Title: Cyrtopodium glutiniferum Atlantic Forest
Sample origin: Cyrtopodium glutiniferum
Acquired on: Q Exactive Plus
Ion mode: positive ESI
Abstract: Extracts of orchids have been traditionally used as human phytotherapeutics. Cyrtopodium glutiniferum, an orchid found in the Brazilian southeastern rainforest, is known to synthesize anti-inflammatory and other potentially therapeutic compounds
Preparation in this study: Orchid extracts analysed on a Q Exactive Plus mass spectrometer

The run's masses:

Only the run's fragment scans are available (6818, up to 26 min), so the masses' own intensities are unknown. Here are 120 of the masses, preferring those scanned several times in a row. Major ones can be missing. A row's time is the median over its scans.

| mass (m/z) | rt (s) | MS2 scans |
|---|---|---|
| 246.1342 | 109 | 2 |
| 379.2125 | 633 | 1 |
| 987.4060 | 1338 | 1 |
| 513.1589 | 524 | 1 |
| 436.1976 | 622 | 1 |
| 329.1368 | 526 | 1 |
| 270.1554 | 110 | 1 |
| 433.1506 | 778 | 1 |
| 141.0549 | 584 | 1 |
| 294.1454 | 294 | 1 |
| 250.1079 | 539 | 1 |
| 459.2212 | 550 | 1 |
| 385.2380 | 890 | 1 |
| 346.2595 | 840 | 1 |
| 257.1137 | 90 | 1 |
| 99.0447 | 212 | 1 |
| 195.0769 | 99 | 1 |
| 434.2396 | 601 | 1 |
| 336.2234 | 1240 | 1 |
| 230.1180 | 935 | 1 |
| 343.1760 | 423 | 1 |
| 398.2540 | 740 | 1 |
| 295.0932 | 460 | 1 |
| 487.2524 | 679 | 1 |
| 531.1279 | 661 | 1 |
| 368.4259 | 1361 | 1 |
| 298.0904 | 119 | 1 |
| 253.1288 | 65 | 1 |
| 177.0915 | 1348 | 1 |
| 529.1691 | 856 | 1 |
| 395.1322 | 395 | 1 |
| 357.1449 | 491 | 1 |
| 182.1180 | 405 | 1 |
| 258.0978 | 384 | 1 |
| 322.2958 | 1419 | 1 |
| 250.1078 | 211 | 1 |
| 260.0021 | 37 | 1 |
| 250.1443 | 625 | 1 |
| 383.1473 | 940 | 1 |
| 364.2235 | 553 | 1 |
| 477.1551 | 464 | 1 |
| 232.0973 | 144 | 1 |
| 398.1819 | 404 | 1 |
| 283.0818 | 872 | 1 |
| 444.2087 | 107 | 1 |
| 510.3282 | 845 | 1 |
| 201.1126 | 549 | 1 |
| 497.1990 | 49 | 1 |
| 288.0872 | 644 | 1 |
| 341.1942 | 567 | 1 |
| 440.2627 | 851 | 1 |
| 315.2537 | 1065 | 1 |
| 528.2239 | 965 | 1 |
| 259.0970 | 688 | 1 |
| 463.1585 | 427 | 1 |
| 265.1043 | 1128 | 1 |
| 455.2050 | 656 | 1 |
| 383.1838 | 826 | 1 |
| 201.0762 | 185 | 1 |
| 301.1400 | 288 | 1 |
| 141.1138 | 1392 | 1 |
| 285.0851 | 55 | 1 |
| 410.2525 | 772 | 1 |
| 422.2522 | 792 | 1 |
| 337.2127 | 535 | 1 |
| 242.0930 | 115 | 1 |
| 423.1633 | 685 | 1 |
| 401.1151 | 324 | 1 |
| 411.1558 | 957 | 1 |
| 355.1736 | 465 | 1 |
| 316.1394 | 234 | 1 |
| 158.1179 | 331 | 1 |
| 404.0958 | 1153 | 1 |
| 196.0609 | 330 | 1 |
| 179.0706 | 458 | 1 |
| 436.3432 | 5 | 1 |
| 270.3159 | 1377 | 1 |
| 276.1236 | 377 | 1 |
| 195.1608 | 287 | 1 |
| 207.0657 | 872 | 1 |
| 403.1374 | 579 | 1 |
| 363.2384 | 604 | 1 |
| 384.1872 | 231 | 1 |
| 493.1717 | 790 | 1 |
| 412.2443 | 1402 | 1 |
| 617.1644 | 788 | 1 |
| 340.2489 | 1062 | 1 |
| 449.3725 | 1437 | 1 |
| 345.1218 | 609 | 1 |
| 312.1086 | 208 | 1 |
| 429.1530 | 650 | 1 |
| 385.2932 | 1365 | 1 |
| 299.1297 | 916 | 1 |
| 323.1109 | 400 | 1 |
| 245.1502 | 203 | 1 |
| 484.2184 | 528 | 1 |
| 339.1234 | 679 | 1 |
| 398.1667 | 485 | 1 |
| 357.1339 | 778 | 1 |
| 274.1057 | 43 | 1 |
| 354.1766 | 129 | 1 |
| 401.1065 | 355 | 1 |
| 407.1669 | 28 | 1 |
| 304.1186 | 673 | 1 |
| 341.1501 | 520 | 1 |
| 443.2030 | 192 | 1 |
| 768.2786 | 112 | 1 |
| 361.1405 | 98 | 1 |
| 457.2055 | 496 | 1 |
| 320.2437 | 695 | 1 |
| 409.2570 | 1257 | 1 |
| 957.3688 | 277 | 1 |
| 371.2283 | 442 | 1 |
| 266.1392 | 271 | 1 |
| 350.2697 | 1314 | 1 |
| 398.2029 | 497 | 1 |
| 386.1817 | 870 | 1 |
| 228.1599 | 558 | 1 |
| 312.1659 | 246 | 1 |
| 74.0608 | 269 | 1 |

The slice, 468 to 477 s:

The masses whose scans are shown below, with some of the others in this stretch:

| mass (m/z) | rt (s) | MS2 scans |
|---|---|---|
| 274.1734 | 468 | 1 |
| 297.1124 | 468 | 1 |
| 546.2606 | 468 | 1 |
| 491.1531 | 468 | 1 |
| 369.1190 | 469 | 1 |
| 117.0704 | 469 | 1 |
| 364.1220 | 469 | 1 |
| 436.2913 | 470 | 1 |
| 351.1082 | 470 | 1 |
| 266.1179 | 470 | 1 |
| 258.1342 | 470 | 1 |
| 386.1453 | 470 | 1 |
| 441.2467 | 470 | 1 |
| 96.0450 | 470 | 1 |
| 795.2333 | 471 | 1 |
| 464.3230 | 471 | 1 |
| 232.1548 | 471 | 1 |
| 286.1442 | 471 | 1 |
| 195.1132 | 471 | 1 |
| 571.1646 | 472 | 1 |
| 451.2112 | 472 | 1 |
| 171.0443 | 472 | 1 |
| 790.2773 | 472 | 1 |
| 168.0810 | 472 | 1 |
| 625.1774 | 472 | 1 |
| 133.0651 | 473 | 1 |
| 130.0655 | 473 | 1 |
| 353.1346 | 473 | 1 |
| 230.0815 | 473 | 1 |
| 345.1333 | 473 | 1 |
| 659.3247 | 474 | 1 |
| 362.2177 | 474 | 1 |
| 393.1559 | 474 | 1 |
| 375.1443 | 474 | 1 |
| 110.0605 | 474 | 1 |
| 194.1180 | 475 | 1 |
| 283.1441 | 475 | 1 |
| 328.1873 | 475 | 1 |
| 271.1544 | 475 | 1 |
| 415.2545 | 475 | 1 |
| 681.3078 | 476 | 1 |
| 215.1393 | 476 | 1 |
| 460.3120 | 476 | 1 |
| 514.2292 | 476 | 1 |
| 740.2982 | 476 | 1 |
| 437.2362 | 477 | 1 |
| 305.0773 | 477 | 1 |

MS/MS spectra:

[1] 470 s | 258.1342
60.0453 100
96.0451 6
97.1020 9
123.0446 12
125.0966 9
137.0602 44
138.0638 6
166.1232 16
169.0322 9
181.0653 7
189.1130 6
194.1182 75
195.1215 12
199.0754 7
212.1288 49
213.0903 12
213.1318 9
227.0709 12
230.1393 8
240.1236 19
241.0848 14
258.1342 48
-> Ion formula C12H20NO5+; adduct and structure open.
Assigned peaks: 258.1342 C12H20NO5+ (precursor) | 240.1236 C12H18NO4+ loss of H2O | 230.1393 C11H20NO4+ loss of CO | 212.1288 C11H18NO3+ loss of CH2O2 | 194.1182 C11H16NO2+ loss of CH2O2 + H2O | 189.1130 C9H17O4+ loss of C3H3NO | 166.1232 C10H16NO+ loss of C2H4O4 | 137.0602 C8H9O2+ loss of C4H11NO3 | 125.0966 C8H13O+ loss of C4H7NO4 | 123.0446 C7H7O2+ loss of C5H13NO3 | 97.1020 C7H13+ loss of C5H7NO5 | 96.0451 C5H6NO+ loss of C7H14O4 | 60.0453 C2H6NO+ loss of C10H14O4
Possible structures for C12H21NO6 [M+H-H2O]+ (probability): O=C(O)CCCCCCCC(=O)NC(CO)C(=O)O (in silico), p=21% | other, p=79%

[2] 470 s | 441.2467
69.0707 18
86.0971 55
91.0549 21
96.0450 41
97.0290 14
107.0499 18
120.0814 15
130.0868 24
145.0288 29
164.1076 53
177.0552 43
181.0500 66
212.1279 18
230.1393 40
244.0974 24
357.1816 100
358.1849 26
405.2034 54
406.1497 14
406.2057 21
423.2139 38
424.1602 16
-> By mass alone: 164.1076 C10H14NO+, 130.0868 C6H12NO2+, 120.0814 C8H10N+, 107.0499 C7H7O+, 97.0290 C5H5O2+, 96.0450 C5H6NO+, 91.0549 C7H7+, 86.0971 C5H12N+, 69.0707 C5H9+. Commonly read as 120.0814 (phenylalanine immonium), 91.0549 (benzyl or tropylium), 86.0971 (leucine or isoleucine immonium), though other structures fit. No confident formula. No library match.

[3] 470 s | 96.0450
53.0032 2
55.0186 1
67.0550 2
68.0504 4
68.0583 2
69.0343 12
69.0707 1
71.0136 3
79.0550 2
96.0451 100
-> Mass differences fit HCN to 69.0343, CO to 68.0504. By mass alone: 69.0343 C4H5O+. No confident formula. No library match.

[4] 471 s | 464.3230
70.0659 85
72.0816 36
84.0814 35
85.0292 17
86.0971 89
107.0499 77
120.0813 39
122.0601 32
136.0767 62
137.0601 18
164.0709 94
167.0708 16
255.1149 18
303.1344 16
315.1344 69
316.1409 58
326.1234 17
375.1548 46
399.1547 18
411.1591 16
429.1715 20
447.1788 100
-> By mass alone: 136.0767 C8H10NO+, 120.0813 C8H10N+, 107.0499 C7H7O+, 86.0971 C5H12N+, 85.0292 C4H5O2+, 84.0814 C5H10N+, 72.0816 C4H10N+, 70.0659 C4H8N+. Commonly read as 136.0767 (tyrosine immonium), 120.0813 (phenylalanine immonium), 86.0971 (leucine or isoleucine immonium), though other structures fit. No confident formula. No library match.

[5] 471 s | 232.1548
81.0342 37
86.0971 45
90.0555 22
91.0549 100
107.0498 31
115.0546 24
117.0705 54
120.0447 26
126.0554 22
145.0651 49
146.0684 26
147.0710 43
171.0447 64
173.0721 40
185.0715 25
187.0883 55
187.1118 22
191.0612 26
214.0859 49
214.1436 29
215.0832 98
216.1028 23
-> Tentative composition C11H22NO4+. Another ion of the same compound would help confirm this. Much of the strong signal is not assigned to this ion.

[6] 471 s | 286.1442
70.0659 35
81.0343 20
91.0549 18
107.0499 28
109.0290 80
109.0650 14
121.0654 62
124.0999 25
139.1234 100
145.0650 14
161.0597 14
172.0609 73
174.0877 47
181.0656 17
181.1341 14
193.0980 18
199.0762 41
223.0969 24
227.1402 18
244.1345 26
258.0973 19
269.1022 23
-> Likely formula C17H19NO3 ([M+H]+, ion C17H20NO3+).
Assigned peaks: 244.1345 C15H18NO2+ loss of C2H2O | 199.0762 C13H11O2+ loss of C4H9NO | 181.0656 C13H9O+ loss of C4H11NO2 | 161.0597 C10H9O2+ loss of C7H11NO | 145.0650 C10H9O+ loss of C7H11NO2 | 121.0654 C8H9O+ loss of C9H11NO2 | 109.0650 C7H9O+ loss of C10H11NO2 | 109.0290 C6H5O2+ loss of C11H15NO | 107.0499 C7H7O+ loss of C10H13NO2 | 91.0549 C7H7+ loss of C10H13NO3 | 81.0343 C5H5O+ | 70.0659 C4H8N+

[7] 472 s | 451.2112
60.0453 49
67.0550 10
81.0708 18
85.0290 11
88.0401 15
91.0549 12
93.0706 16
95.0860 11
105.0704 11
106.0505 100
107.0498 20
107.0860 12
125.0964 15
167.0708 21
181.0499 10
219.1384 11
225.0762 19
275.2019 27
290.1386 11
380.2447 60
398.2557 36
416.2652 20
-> By mass alone: 125.0964 C8H13O+, 107.0860 C8H11+, 107.0498 C7H7O+, 106.0505 C3H8NO3+, 105.0704 C8H9+, 95.0860 C7H11+, 93.0706 C7H9+, 91.0549 C7H7+, 88.0401 C3H6NO2+, 85.0290 C4H5O2+, 81.0708 C6H9+, 67.0550 C5H7+. No confident formula. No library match.

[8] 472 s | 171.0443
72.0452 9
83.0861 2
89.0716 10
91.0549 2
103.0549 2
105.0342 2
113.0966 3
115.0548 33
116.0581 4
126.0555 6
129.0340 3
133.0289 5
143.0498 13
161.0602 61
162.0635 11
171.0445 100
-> Ion formula C11H7O2+; adduct and structure open.

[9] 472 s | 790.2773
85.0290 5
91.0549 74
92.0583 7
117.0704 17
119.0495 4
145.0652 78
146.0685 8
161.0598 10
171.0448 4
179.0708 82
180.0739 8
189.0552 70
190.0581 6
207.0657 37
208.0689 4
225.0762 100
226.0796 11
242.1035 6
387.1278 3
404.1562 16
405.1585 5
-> Tentative composition C34H48NO20+. Another ion of the same compound would help confirm this.
Assigned peaks: 404.1562 C17H26NO10+ | 242.1035 C11H16NO5+ | 225.0762 C11H13O5+ | 207.0657 C11H11O4+ | 189.0552 C11H9O3+ | 179.0708 C10H11O3+ | 161.0598 C10H9O2+ | 145.0652 C10H9O+ | 117.0704 C9H9+ | 91.0549 C7H7+ | 85.0290 C4H5O2+

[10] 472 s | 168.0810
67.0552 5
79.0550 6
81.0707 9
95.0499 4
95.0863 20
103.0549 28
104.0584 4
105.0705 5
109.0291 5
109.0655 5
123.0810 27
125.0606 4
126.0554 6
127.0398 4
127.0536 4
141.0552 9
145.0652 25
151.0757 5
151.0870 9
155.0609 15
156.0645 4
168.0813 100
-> By mass alone: 105.0705 C8H9+, 103.0549 C8H7+, 79.0550 C6H7+. No confident formula. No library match.

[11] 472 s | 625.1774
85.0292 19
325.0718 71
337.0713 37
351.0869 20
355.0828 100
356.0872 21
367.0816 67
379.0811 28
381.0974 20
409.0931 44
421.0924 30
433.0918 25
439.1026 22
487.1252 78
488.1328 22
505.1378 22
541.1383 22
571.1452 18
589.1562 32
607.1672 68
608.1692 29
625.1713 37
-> Ion formula C28H33O16+; adduct and structure open.

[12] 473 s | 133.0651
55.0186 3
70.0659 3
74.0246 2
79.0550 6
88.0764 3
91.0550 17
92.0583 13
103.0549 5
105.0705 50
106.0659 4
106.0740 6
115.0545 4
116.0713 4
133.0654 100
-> Ion formula C9H9O+; adduct and structure open.
Assigned peaks: 133.0654 C9H9O+ (precursor) | 115.0545 C9H7+ loss of H2O | 105.0705 C8H9+ loss of CO | 103.0549 C8H7+ loss of CH2O | 91.0550 C7H7+ loss of C2H2O | 79.0550 C6H7+ loss of C3H2O | 55.0186 C3H3O+ loss of C6H6

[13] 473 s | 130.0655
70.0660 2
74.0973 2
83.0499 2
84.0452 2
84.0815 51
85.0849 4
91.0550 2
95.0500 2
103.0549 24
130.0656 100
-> Tentative composition C9H8N+. This spectrum alone may not be enough to confirm it.

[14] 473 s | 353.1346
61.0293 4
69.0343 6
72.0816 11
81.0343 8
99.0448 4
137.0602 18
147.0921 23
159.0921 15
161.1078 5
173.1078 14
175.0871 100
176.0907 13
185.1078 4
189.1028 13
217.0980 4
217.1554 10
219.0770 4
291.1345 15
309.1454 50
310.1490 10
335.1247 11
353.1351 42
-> [M+H]+ of C16H20N2O7, probably Cc1cc2nc(C(=O)O)c(=O)n(CC(O)C(O)C(O)CO)c2cc1C.
Assigned peaks: 353.1351 C16H21N2O7+ (precursor) | 335.1247 C16H19N2O6+ loss of H2O | 309.1454 C15H21N2O5+ loss of CO2 | 291.1345 C15H19N2O4+ loss of CH2O3 | 217.0980 C12H13N2O2+ loss of C4H8O5 | 189.1028 C11H13N2O+ loss of C5H8O6 | 185.1078 C12H13N2+ loss of C4H8O7 | 175.0871 C10H11N2O+ loss of C6H10O6 | 173.1078 C11H13N2+ loss of C5H8O7 | 161.1078 C10H13N2+ loss of C6H8O7 | 159.0921 C10H11N2+ loss of C6H10O7 | 147.0921 C9H11N2+ | 137.0602 C8H9O2+ | 81.0343 C5H5O+ | 72.0816 C4H10N+ | 69.0343 C4H5O+ | 61.0293 C2H5O2+
Possible structures for C16H20N2O7 [M+H]+ (probability): Cc1cc2nc(C(=O)O)c(=O)n(CC(O)C(O)C(O)CO)c2cc1C, p=71% | other, p=29%

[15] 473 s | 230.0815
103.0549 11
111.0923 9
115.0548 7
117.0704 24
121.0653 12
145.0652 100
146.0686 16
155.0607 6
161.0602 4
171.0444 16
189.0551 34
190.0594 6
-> Ion formula C13H12NO3+; adduct and structure open. Another ion of the same compound would help confirm this.
Assigned peaks: 189.0551 C11H9O3+ loss of C2H3N | 171.0444 C11H7O2+ loss of C2H5NO | 145.0652 C10H9O+ loss of C3H3NO2 | 121.0653 C8H9O+ loss of C5H3NO2 | 117.0704 C9H9+ loss of C4H3NO3 | 115.0548 C9H7+ loss of C4H5NO3 | 103.0549 C8H7+ loss of C5H5NO3

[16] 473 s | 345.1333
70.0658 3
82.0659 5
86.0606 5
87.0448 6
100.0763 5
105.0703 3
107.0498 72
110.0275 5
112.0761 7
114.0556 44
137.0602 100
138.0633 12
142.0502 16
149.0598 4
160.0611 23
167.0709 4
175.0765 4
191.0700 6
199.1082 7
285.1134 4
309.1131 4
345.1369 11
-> Tentative composition C19H21O6+. A better scan would help confirm this.
Assigned peaks: 345.1369 C19H21O6+ (precursor) | 309.1131 C19H17O4+ loss of 2 H2O | 167.0709 C9H11O3+ loss of C10H10O3 | 149.0598 C9H9O2+ loss of C10H12O4 | 137.0602 C8H9O2+ | 107.0498 C7H7O+ | 87.0448 C4H7O2+

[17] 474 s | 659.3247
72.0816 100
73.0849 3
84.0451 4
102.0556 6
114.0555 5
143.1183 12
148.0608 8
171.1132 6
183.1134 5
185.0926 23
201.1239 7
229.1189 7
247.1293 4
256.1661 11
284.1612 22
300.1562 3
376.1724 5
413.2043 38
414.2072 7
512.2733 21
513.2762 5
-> Likely formula C28H46N6O12 ([M+H]+, ion C28H47N6O12+).
Assigned peaks: 284.1612 C13H22N3O4+ | 256.1661 C12H22N3O3+ | 229.1189 C10H17N2O4+ | 201.1239 C9H17N2O3+ | 185.0926 C8H13N2O3+ | 183.1134 C9H15N2O2+ | 171.1132 C8H15N2O2+ | 148.0608 C5H10NO4+ | 143.1183 C7H15N2O+ | 114.0555 C5H8NO2+ | 102.0556 C4H8NO2+ | 72.0816 C4H10N+
Possible structures for C28H46N6O12 [M+H]+ (probability): CC(=O)NC(C)C(=O)NC(C)C(=O)NC(C(=O)NC(CCC(=O)O)C(=O)NC(C(=O)NC(CCC(=O)O)C(=O)O)C(C)C)C(C)C (in silico), p=12% | other, p=88%

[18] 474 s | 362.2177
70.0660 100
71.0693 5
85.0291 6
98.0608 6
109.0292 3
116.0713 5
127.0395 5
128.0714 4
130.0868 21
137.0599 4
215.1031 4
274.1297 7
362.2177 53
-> By mass alone: 130.0868 C6H12NO2+, 98.0608 C5H8NO+, 85.0291 C4H5O2+. No confident formula. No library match.

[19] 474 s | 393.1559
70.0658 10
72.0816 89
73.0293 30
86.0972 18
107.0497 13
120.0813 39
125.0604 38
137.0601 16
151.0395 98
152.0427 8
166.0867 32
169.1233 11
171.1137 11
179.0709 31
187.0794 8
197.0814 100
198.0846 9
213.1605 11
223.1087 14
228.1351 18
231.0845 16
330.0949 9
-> Possibly a dimer of the ion at 197.0814. By mass alone: 171.1137 C8H15N2O2+, 169.1233 C10H17O2+, 151.0395 C8H7O3+, 125.0604 C7H9O2+, 120.0813 C8H10N+, 107.0497 C7H7O+, 86.0972 C5H12N+, 73.0293 C3H5O2+, 72.0816 C4H10N+, 70.0658 C4H8N+. Commonly read as 120.0813 (phenylalanine immonium), 86.0972 (leucine or isoleucine immonium), though other structures fit. Ranked ion formulas (unconfirmed): C13H25N6O6S+ 0.22. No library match.

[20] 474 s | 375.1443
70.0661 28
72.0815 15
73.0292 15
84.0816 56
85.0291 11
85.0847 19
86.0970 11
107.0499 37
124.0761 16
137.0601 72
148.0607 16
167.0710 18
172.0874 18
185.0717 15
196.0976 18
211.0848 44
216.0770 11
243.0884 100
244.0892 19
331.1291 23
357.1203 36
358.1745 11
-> By mass alone: 172.0874 C10H10N3+, 124.0761 C7H10NO+, 107.0499 C7H7O+, 86.0970 C5H12N+, 85.0291 C4H5O2+, 84.0816 C5H10N+, 73.0292 C3H5O2+, 72.0815 C4H10N+. Commonly read as 84.0816 (lysine or pipecolate immonium), though other structures fit. No confident formula. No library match.

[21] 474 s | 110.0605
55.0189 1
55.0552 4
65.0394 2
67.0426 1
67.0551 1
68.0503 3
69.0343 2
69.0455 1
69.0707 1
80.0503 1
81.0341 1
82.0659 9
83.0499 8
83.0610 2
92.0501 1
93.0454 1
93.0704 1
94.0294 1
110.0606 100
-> Ion formula C6H8NO+; adduct and structure open.
Assigned peaks: 110.0606 C6H8NO+ (precursor) | 94.0294 C5H4NO+ loss of CH4 | 92.0501 C6H6N+ loss of H2O | 83.0499 C5H7O+ loss of HCN | 82.0659 C5H8N+ loss of CO | 81.0341 C5H5O+ loss of CH3N | 80.0503 C5H6N+ loss of CH2O | 69.0343 C4H5O+ loss of C2H3N | 68.0503 C4H6N+ loss of C2H2O | 67.0551 C5H7+ loss of HNCO | 65.0394 C5H5+ loss of CH3NO | 55.0552 C4H7+ loss of C2HNO | 55.0189 C3H3O+ loss of C3H5N

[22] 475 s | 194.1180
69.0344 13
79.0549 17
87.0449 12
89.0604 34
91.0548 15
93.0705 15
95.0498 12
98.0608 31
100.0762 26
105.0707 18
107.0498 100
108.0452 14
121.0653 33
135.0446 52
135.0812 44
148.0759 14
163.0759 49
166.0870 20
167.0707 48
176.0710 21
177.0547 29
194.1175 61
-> Ion formula C11H16NO2+; adduct and structure open.
Assigned peaks: 194.1175 C11H16NO2+ (precursor) | 166.0870 C9H12NO2+ loss of C2H4 | 163.0759 C10H11O2+ loss of CH5N | 148.0759 C9H10NO+ loss of C2H6O | 135.0812 C9H11O+ loss of C2H5NO | 135.0446 C8H7O2+ loss of C3H9N | 121.0653 C8H9O+ loss of C3H7NO | 108.0452 C6H6NO+ loss of C5H10O | 107.0498 C7H7O+ loss of C4H9NO | 105.0707 C8H9+ loss of C3H7NO2 | 100.0762 C5H10NO+ loss of C6H6O | 98.0608 C5H8NO+ loss of C6H8O | 95.0498 C6H7O+ loss of C5H9NO | 93.0705 C7H9+ loss of C4H7NO2 | 91.0548 C7H7+ loss of C4H9NO2 | 87.0449 C4H7O2+ loss of C7H9N | 79.0549 C6H7+ loss of C5H9NO2 | 69.0344 C4H5O+ loss of C7H11NO

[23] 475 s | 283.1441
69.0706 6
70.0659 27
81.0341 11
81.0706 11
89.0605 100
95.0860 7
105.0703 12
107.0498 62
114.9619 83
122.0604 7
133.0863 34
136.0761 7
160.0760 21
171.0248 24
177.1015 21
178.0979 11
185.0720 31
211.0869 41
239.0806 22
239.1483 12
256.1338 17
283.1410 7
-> Likely formula C17H18N2O2 ([M+H]+, ion C17H19N2O2+). A better scan would help confirm this.
Assigned peaks: 256.1338 C16H18NO2+ loss of HCN | 211.0869 C13H11N2O+ loss of C4H8O | 185.0720 C11H9N2O+ loss of C6H10O | 160.0760 C10H10NO+ loss of C7H9NO | 136.0761 C8H10NO+ loss of C9H9NO | 122.0604 C7H8NO+ loss of C10H11NO | 107.0498 C7H7O+ loss of C10H12N2O | 105.0703 C8H9+ loss of C9H10N2O2 | 95.0860 C7H11+ loss of C10H8N2O2 | 81.0706 C6H9+ | 81.0341 C5H5O+ | 70.0659 C4H8N+ | 69.0706 C5H9+
Possible structures for C17H18N2O2 [M+H]+ (probability): Oc1ccc(CNCCc2c[nH]c3ccc(O)cc23)cc1 (in silico), p=13% | other, p=87%

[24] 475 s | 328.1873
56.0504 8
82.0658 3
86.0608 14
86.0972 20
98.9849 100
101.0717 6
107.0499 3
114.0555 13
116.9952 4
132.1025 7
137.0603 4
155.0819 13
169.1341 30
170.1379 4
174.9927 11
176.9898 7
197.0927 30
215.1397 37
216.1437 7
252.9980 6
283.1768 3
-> By mass alone: 169.1341 C9H17N2O+, 155.0819 C7H11N2O2+, 132.1025 C6H14NO2+, 114.0555 C5H8NO2+, 101.0717 C4H9N2O+, 86.0972 C5H12N+, 86.0608 C4H8NO+. Commonly read as 86.0972 (leucine or isoleucine immonium), though other structures fit. No confident formula. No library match.

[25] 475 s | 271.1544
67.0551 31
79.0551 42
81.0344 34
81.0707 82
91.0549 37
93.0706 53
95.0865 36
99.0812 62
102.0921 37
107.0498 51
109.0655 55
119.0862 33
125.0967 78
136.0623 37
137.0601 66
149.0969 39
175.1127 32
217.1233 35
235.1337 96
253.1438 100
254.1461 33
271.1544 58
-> Mass differences fit H2O to 253.1438, 2 H2O to 235.1337, 3 H2O to 217.1233, C6H10O4 to 125.0967. By mass alone: 149.0969 C10H13O+, 125.0967 C8H13O+, 119.0862 C9H11+, 109.0655 C7H9O+, 107.0498 C7H7O+, 102.0921 C5H12NO+, 99.0812 C6H11O+, 95.0865 C7H11+, 93.0706 C7H9+, 91.0549 C7H7+, 81.0707 C6H9+, 81.0344 C5H5O+, 79.0551 C6H7+. Commonly read as 91.0549 (benzyl or tropylium), though other structures fit. No confident formula. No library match.

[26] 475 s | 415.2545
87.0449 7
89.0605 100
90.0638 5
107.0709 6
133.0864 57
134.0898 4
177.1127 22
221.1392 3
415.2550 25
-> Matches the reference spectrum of Nonaethylene glycol. Formula C18H38O10, ion [M+H]+, structure OCCOCCOCCOCCOCCOCCOCCOCCOCCO. Stereochemistry is not determined.
Assigned peaks: 415.2550 C18H39O10+ (precursor) | 221.1392 C10H21O5+ loss of C8H18O5 | 177.1127 C8H17O4+ | 133.0864 C6H13O3+ | 107.0709 C4H11O3+ | 89.0605 C4H9O2+ | 87.0449 C4H7O2+

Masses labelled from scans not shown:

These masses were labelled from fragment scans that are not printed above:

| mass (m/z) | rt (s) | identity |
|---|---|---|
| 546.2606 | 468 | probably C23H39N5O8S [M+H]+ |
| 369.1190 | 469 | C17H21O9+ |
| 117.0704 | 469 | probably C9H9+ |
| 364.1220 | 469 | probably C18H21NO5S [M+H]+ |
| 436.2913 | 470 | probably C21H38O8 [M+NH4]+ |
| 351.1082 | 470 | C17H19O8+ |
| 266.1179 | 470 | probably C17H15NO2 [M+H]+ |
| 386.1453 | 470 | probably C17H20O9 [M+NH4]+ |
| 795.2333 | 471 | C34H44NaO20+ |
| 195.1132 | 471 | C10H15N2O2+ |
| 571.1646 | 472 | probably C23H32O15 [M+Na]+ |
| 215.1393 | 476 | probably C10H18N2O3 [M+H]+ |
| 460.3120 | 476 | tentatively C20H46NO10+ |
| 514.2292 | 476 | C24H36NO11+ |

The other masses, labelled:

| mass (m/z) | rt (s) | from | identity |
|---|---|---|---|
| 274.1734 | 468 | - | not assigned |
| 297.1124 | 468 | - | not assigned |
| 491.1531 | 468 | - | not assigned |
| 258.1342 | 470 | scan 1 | C12H20NO5+ |
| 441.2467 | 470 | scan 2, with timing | probably [M+Na]+ of the molecule that gives 436.2913 (C21H38O8) |
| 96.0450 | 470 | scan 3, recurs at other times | not assigned (perhaps background, or a peak's tail) |
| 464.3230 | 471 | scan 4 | not assigned |
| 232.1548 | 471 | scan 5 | tentatively C11H22NO4+ (the spectrum may be mixed) |
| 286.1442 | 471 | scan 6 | probably C17H19NO3 [M+H]+ |
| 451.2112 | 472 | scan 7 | not assigned |
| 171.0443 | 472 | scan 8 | probably C11H7O2+ |
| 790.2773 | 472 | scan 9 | tentatively C34H48NO20+ |
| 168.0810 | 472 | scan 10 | not assigned |
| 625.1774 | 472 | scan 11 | probably C28H33O16+ |
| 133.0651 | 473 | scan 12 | C9H9O+ |
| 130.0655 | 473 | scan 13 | tentatively C9H8N+ |
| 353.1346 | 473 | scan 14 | likely Cc1cc2nc(C(=O)O)c(=O)n(CC(O)C(O)C(O)CO)c2cc1C, C16H20N2O7 [M+H]+ |
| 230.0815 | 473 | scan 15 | probably C13H12NO3+ |
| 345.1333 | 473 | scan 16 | tentatively C19H21O6+ |
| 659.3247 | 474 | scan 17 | probably C28H46N6O12 [M+H]+ |
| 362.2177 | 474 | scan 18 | not assigned |
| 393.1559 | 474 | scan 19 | not assigned |
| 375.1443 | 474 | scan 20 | not assigned |
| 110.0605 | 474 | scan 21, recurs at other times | C6H8NO+ (perhaps background, or a peak's tail) |
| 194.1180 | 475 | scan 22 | C11H16NO2+ |
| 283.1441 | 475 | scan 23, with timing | probably [M+NH4]+ of the molecule that gives 266.1179 (C17H15NO2) |
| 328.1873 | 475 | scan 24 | not assigned |
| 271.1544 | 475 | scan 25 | not assigned |
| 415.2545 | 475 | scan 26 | putatively Nonaethylene glycol, C18H38O10 [M+H]+, usually a lab contaminant |
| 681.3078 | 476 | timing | probably [M+Na]+ of the molecule that gives 659.3247 (C28H46N6O12) |
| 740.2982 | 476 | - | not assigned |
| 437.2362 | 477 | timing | probably [M+Na]+ of the molecule that gives 415.2545 (putatively Nonaethylene glycol), usually a lab contaminant |
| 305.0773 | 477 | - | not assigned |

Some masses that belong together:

- At 470 s, 2 masses probably come from one molecule, C21H38O8: 436.2913 [M+NH4]+ and 441.2467 [M+Na]+.
- At 470 s, 2 masses probably come from one molecule, C17H15NO2: 266.1179 [M+H]+ and 283.1441 [M+NH4]+.
- At 474 s, 2 masses probably come from one molecule, C28H46N6O12: 659.3247 [M+H]+ and 681.3078 [M+Na]+.
- At 475 s, 2 masses probably come from one molecule, putatively Nonaethylene glycol (C18H38O10), usually a lab contaminant: 415.2545 [M+H]+ and 437.2362 [M+Na]+.